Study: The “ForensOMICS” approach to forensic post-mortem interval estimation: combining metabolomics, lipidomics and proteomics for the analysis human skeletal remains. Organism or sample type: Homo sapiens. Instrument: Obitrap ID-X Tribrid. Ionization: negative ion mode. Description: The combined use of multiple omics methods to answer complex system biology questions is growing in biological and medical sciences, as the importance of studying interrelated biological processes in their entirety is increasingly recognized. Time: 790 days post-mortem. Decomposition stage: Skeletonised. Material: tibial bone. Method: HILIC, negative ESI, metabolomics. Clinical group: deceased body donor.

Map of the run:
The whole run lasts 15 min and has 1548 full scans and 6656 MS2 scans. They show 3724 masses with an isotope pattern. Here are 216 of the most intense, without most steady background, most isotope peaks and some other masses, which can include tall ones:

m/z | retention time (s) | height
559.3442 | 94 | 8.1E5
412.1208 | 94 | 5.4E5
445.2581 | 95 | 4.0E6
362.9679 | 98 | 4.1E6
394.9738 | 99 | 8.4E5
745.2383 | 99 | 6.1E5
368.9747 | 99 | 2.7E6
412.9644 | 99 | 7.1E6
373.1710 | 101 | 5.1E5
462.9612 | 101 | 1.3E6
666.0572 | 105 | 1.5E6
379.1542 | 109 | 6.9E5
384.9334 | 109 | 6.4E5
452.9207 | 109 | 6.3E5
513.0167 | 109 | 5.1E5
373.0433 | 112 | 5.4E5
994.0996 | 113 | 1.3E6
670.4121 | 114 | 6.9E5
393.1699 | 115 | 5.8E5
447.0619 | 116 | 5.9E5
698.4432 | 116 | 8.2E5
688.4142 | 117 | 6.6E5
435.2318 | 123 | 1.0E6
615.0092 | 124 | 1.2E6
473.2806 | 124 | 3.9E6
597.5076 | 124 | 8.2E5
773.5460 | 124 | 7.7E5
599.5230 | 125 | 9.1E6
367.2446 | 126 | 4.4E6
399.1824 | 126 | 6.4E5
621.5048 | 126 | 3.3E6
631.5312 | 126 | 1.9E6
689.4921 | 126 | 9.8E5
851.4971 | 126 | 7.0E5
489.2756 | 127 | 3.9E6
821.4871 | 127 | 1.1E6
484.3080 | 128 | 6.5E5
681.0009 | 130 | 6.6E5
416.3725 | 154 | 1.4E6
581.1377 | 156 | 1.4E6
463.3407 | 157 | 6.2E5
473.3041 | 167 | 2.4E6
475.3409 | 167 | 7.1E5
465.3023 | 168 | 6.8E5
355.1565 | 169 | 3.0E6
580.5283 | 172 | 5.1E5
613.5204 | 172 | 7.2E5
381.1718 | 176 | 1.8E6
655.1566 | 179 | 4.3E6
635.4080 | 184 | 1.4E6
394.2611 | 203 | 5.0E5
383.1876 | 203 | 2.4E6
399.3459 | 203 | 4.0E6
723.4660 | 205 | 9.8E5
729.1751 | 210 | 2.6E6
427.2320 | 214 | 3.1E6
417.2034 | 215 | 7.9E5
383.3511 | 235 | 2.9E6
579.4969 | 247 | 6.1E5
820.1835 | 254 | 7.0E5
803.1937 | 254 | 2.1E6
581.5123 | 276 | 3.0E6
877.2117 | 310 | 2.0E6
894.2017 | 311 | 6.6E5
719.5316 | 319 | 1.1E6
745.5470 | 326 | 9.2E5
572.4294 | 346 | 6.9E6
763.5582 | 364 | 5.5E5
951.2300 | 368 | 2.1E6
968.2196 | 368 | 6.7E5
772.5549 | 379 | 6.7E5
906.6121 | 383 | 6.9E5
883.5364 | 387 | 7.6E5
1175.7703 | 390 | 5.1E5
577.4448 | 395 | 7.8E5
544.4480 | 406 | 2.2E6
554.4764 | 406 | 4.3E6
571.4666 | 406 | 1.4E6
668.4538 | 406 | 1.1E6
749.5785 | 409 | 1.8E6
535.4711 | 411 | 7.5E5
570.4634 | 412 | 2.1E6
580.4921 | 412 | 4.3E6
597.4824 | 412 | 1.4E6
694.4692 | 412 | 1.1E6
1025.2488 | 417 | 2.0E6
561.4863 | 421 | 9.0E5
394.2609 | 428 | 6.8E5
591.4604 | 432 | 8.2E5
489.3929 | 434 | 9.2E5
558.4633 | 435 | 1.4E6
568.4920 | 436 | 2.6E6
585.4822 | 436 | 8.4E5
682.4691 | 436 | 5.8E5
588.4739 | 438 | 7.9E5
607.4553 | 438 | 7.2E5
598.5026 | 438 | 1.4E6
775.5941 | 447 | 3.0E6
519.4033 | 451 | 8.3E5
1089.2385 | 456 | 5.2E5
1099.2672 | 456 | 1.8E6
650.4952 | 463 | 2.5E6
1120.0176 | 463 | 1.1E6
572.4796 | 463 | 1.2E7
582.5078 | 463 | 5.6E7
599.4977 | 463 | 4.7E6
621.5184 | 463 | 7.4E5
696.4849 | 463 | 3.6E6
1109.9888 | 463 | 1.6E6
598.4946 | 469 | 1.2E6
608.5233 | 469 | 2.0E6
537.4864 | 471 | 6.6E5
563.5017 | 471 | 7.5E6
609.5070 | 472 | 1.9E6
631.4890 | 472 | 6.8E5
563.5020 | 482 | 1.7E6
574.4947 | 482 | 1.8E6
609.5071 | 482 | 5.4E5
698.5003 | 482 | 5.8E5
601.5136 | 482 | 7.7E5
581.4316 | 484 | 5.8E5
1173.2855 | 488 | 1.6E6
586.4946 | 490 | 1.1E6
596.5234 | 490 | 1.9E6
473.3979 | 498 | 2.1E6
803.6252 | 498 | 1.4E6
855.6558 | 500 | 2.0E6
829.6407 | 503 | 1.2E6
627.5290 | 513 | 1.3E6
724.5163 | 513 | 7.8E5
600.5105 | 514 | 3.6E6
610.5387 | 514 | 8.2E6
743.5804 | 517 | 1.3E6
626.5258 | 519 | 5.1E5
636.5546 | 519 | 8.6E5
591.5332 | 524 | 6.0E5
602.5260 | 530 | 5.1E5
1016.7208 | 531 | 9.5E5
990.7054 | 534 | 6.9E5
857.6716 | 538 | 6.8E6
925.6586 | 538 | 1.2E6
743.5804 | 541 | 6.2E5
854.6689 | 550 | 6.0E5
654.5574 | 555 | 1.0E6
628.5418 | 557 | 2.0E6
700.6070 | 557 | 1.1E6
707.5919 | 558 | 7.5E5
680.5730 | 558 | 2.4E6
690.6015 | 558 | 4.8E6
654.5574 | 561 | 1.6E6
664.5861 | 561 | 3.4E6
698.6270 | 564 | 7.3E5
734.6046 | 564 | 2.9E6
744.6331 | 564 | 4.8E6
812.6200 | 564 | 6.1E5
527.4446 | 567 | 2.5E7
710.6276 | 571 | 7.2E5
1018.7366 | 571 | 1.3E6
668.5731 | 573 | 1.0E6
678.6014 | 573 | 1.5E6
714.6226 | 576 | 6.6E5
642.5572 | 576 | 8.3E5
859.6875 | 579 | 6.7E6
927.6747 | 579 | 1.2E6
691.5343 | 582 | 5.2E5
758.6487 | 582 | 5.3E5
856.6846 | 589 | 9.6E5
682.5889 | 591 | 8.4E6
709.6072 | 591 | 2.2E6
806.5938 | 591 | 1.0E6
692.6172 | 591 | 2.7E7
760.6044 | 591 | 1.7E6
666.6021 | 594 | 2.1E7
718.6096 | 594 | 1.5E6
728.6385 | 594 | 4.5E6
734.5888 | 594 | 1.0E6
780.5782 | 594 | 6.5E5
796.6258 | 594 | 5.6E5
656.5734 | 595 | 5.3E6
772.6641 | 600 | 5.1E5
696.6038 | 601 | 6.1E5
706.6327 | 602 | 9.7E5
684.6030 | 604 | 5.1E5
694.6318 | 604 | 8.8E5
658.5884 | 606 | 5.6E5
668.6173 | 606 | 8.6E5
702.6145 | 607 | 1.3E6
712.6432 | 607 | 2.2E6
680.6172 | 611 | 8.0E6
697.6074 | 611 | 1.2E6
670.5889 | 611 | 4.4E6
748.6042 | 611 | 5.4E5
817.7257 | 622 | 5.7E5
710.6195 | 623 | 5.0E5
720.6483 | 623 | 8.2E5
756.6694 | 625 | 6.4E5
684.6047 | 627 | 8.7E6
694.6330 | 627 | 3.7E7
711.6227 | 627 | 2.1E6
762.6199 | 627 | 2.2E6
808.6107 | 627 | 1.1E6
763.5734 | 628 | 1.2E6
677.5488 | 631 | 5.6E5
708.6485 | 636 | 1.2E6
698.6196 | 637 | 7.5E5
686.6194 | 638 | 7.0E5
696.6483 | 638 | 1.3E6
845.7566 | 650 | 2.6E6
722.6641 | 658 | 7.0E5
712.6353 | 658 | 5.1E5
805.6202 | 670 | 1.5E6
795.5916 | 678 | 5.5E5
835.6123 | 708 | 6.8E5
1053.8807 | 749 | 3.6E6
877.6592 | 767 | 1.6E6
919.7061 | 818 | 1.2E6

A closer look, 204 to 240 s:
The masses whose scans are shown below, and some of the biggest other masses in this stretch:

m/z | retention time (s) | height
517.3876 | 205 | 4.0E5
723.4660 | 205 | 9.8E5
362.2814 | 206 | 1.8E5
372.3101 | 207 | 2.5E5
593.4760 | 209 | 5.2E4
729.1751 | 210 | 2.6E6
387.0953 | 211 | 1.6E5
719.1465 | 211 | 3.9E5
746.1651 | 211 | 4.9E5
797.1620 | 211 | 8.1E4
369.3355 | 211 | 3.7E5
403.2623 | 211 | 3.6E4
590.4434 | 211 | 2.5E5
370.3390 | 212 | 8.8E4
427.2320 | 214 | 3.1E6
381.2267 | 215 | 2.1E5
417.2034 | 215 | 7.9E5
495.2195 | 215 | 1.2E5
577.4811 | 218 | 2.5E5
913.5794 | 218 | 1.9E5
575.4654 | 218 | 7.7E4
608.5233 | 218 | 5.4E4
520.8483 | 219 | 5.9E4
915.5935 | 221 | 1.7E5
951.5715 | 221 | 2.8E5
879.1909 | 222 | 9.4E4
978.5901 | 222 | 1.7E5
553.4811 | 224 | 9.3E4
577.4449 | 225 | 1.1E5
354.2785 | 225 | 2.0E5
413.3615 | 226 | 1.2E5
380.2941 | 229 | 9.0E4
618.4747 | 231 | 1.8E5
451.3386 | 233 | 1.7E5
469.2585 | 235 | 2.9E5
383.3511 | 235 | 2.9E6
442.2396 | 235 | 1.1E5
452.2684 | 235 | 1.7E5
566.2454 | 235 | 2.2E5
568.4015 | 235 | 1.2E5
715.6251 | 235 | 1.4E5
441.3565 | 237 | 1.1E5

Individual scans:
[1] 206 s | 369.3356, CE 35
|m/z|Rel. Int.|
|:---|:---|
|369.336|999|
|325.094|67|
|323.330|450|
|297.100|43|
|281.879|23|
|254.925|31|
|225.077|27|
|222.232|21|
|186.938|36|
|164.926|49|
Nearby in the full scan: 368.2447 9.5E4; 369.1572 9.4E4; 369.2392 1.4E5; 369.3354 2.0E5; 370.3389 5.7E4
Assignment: Tentative composition C23H45O3-. Likely class: Fatty Acyls. The spectrum may be mixed.
Fragment ions: 369.336 = precursor; 323.330 = C22H43O- (CH2O2 lost)

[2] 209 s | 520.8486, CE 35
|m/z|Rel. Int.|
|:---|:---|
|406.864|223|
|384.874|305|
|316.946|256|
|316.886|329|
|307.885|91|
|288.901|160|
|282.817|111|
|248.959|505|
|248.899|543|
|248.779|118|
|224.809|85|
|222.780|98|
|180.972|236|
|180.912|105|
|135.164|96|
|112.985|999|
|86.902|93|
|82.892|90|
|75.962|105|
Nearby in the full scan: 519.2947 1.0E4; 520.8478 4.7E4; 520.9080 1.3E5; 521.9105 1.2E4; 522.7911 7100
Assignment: Reads as inorganic or metal-containing ion. The spectrum may be mixed.

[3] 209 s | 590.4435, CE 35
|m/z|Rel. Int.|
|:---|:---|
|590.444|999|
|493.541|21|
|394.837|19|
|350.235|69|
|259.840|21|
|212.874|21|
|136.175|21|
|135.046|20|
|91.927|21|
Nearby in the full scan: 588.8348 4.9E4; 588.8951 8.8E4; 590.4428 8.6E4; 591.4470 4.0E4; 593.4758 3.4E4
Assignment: Ion formula C32H64NO6S-; adduct and structure open. A better scan would help confirm this.

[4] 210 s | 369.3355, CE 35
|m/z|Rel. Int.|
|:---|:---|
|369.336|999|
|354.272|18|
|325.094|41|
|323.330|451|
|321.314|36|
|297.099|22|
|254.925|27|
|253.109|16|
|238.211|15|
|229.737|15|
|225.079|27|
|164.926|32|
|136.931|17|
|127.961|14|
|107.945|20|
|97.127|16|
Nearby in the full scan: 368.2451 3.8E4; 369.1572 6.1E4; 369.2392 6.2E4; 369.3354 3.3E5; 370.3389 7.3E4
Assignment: Tentative composition C23H45O3-. A better scan would help confirm this.
Fragment ions: 369.336 = precursor; 323.330 = C22H43O- (CH2O2 lost); 321.314 = C22H41O- (CH4O2 lost)

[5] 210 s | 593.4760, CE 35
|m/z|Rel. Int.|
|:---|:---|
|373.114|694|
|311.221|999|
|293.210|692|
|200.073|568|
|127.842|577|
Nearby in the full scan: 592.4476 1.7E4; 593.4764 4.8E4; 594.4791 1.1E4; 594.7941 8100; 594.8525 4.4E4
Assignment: Ion formula C36H65O6-; adduct and structure open. A better scan would help confirm this.

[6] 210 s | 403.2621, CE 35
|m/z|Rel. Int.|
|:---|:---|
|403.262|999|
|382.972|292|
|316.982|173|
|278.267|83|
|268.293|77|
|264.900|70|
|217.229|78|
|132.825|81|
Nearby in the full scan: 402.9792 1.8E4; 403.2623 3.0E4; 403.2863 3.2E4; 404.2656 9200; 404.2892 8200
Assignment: Ion formula C28H35O2-; adduct and structure open. A better scan would help confirm this. The spectrum may be mixed.

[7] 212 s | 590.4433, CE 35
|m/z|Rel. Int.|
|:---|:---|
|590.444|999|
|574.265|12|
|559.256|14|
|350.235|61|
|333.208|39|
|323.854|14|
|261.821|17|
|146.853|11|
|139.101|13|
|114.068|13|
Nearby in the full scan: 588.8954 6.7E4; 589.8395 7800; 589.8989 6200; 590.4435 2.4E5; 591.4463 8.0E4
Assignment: [M-H]- of C32H65NO6S; a weak lead is CC(C)CCCCCCCCCCCC(O)C(CS(=O)(=O)O)NC(=O)C(O)CCCCCCCCCCC(C)C or something close to it. A better scan would help confirm this.
Candidates for C32H65NO6S [M-H]-, with the chance of each: CC(C)CCCCCCCCCCCC(O)C(CS(=O)(=O)O)NC(=O)C(O)CCCCCCCCCCC(C)C: 40%; CCCCCCCCCCCCCCC(O)C(CS(=O)(=O)O)NC(=O)C(O)CCCCCCCCCCCCC: 21%; other: 39%
Fragment ions: 590.444 = precursor; 350.235 = C17H36NO4S-; 333.208 = C17H33O4S-

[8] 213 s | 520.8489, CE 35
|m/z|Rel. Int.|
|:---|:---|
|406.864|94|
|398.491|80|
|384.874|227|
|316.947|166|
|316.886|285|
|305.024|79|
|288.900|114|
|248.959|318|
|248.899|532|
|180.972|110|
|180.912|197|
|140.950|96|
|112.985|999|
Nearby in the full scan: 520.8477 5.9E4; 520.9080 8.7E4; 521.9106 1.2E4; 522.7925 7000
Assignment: Reads as inorganic or metal-containing ion. The spectrum may be mixed.

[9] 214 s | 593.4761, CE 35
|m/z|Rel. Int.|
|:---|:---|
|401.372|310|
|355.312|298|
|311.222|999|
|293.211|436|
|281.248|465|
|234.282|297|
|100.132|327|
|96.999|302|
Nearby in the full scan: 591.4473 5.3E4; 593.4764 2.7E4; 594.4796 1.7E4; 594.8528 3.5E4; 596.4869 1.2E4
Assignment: Tentative composition C36H65O6-.
Fragment ions: 311.222 = C18H31O4-; 293.211 = C18H29O3-; 281.248 = C18H33O2-

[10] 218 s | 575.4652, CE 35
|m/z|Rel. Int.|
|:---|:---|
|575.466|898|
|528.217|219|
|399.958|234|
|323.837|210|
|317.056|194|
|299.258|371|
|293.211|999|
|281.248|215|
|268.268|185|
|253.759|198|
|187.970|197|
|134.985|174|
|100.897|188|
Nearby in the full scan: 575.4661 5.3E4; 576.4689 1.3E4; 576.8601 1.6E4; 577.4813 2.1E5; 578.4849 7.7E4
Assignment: Ion formula C36H63O5-; adduct and structure open. A better scan would help confirm this.

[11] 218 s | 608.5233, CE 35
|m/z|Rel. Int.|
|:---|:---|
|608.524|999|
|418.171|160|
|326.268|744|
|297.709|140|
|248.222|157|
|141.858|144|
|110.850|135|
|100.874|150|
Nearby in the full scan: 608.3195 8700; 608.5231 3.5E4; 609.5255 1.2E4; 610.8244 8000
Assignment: Candidate ion formulas, none certain: C37H70NO5-, score 0.29. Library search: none.

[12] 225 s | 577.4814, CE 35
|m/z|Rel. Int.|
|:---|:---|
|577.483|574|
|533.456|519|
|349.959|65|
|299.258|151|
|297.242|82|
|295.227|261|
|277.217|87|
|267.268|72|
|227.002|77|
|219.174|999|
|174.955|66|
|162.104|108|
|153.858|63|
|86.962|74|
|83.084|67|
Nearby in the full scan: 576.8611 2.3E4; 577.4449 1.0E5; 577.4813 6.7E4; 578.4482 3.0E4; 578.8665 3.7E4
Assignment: Likely formula C36H66O5 ([M-H]-, ion C36H65O5-). A better scan would help confirm this. The spectrum may be mixed.
Fragment ions: 577.483 = precursor; 533.456 = C34H61O4- (C2H4O lost); 299.258 = C18H35O3-; 297.242 = C18H33O3-; 295.227 = C18H31O3-; 277.217 = C18H29O2-; 267.268 = C18H35O-; 219.174 = C15H23O-

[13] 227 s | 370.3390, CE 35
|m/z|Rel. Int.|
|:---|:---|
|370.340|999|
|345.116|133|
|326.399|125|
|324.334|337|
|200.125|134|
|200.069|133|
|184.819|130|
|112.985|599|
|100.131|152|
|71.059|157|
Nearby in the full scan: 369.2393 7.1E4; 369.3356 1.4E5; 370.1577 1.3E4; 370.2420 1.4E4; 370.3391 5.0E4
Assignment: Tentative composition C23H45O3-. What was isolated is the M+1 isotope of that ion.

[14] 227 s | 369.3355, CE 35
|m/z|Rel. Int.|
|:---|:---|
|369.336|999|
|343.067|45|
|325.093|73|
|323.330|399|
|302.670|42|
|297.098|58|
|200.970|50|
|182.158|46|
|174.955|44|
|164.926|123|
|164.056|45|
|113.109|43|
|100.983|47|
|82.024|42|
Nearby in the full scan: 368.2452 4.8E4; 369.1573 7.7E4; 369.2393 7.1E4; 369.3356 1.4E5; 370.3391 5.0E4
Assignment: Tentative composition C23H45O3-. The spectrum may be mixed.

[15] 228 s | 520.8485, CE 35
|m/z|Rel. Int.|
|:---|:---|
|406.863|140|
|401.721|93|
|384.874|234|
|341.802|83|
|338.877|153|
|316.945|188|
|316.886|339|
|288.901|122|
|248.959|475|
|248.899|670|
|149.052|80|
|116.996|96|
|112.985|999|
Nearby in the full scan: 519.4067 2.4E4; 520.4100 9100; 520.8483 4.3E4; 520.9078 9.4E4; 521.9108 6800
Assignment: Reads as inorganic or metal-containing ion. The spectrum may be mixed.

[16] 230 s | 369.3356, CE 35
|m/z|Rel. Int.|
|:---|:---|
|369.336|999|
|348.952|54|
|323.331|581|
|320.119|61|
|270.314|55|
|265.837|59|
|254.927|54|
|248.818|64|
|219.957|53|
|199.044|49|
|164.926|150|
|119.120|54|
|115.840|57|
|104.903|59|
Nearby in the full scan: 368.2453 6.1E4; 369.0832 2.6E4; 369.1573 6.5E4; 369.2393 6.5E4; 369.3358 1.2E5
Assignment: Ion formula C23H45O3-; adduct and structure open. A better scan would help confirm this. The spectrum may be mixed.
Fragment ions: 369.336 = precursor; 323.331 = C22H43O- (CH2O2 lost)

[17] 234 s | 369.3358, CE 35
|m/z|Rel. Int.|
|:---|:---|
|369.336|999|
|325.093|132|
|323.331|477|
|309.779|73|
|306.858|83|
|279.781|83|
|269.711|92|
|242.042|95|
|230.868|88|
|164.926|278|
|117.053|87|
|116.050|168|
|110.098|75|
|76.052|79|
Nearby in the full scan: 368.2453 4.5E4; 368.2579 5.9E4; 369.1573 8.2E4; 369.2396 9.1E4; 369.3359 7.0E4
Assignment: Ion formula C23H45O3-; adduct and structure open. A better scan would help confirm this. The spectrum may be mixed.

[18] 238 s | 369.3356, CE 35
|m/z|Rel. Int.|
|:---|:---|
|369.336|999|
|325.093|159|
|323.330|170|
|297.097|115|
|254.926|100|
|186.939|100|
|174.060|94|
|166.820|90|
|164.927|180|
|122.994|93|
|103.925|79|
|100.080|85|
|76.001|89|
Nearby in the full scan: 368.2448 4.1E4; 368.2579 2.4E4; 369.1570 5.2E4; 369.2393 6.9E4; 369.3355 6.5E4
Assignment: Tentative composition C23H45O3-. A better scan would help confirm this. The spectrum may be mixed.

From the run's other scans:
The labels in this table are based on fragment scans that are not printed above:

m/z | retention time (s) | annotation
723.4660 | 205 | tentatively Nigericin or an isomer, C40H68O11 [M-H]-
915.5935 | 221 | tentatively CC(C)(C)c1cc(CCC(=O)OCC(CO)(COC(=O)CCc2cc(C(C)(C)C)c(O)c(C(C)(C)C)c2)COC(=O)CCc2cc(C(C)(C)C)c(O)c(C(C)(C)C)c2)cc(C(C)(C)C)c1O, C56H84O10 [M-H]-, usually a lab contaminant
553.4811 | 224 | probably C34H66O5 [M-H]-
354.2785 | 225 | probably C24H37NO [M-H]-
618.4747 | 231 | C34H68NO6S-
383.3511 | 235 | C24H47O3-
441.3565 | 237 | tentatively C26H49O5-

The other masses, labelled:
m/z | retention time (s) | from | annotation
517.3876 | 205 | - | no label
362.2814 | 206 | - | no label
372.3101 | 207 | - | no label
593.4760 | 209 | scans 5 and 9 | probably C36H65O6-
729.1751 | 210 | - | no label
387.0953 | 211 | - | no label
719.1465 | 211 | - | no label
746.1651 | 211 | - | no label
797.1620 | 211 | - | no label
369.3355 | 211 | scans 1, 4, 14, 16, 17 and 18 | tentatively C23H45O3- (the spectrum may be mixed)
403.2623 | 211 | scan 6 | probably C28H35O2- (the spectrum may be mixed)
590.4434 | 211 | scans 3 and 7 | tentatively CC(C)CCCCCCCCCCCC(O)C(CS(=O)(=O)O)NC(=O)C(O)CCCCCCCCCCC(C)C or an isomer, C32H65NO6S [M-H]-
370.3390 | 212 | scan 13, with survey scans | probably an isotope peak of 369.3355
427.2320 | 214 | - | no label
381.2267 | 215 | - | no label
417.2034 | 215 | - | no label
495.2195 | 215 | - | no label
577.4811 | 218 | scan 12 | probably C36H66O5 [M-H]- (the spectrum may be mixed)
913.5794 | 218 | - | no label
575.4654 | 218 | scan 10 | probably C36H63O5-
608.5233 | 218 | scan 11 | no label
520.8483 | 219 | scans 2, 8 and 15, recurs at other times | probably an inorganic or metal-containing ion (perhaps background, or a peak's tail)
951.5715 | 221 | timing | probably [M+Cl]- of the molecule that gives 915.5935 (C56H84O10), usually a lab contaminant
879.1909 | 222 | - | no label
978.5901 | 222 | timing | probably [M+NO3]- of the molecule that gives 915.5935 (C56H84O10), usually a lab contaminant
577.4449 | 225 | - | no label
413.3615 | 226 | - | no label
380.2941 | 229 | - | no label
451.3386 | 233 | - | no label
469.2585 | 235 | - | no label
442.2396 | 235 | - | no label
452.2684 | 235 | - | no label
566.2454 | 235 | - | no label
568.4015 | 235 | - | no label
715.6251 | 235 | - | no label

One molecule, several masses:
- At 221 s, 3 masses probably come from one molecule, tentatively CC(C)(C)c1cc(CCC(=O)OCC(CO)(COC(=O)CCc2cc(C(C)(C)C)c(O)c(C(C)(C)C)c2)COC(=O)CCc2cc(C(C)(C)C)c(O)c(C(C)(C)C)c2)cc(C(C)(C)C)c1O (C56H84O10), usually a lab contaminant: 915.5935 [M-H]-, 951.5715 [M+Cl]- and 978.5901 [M+NO3]-.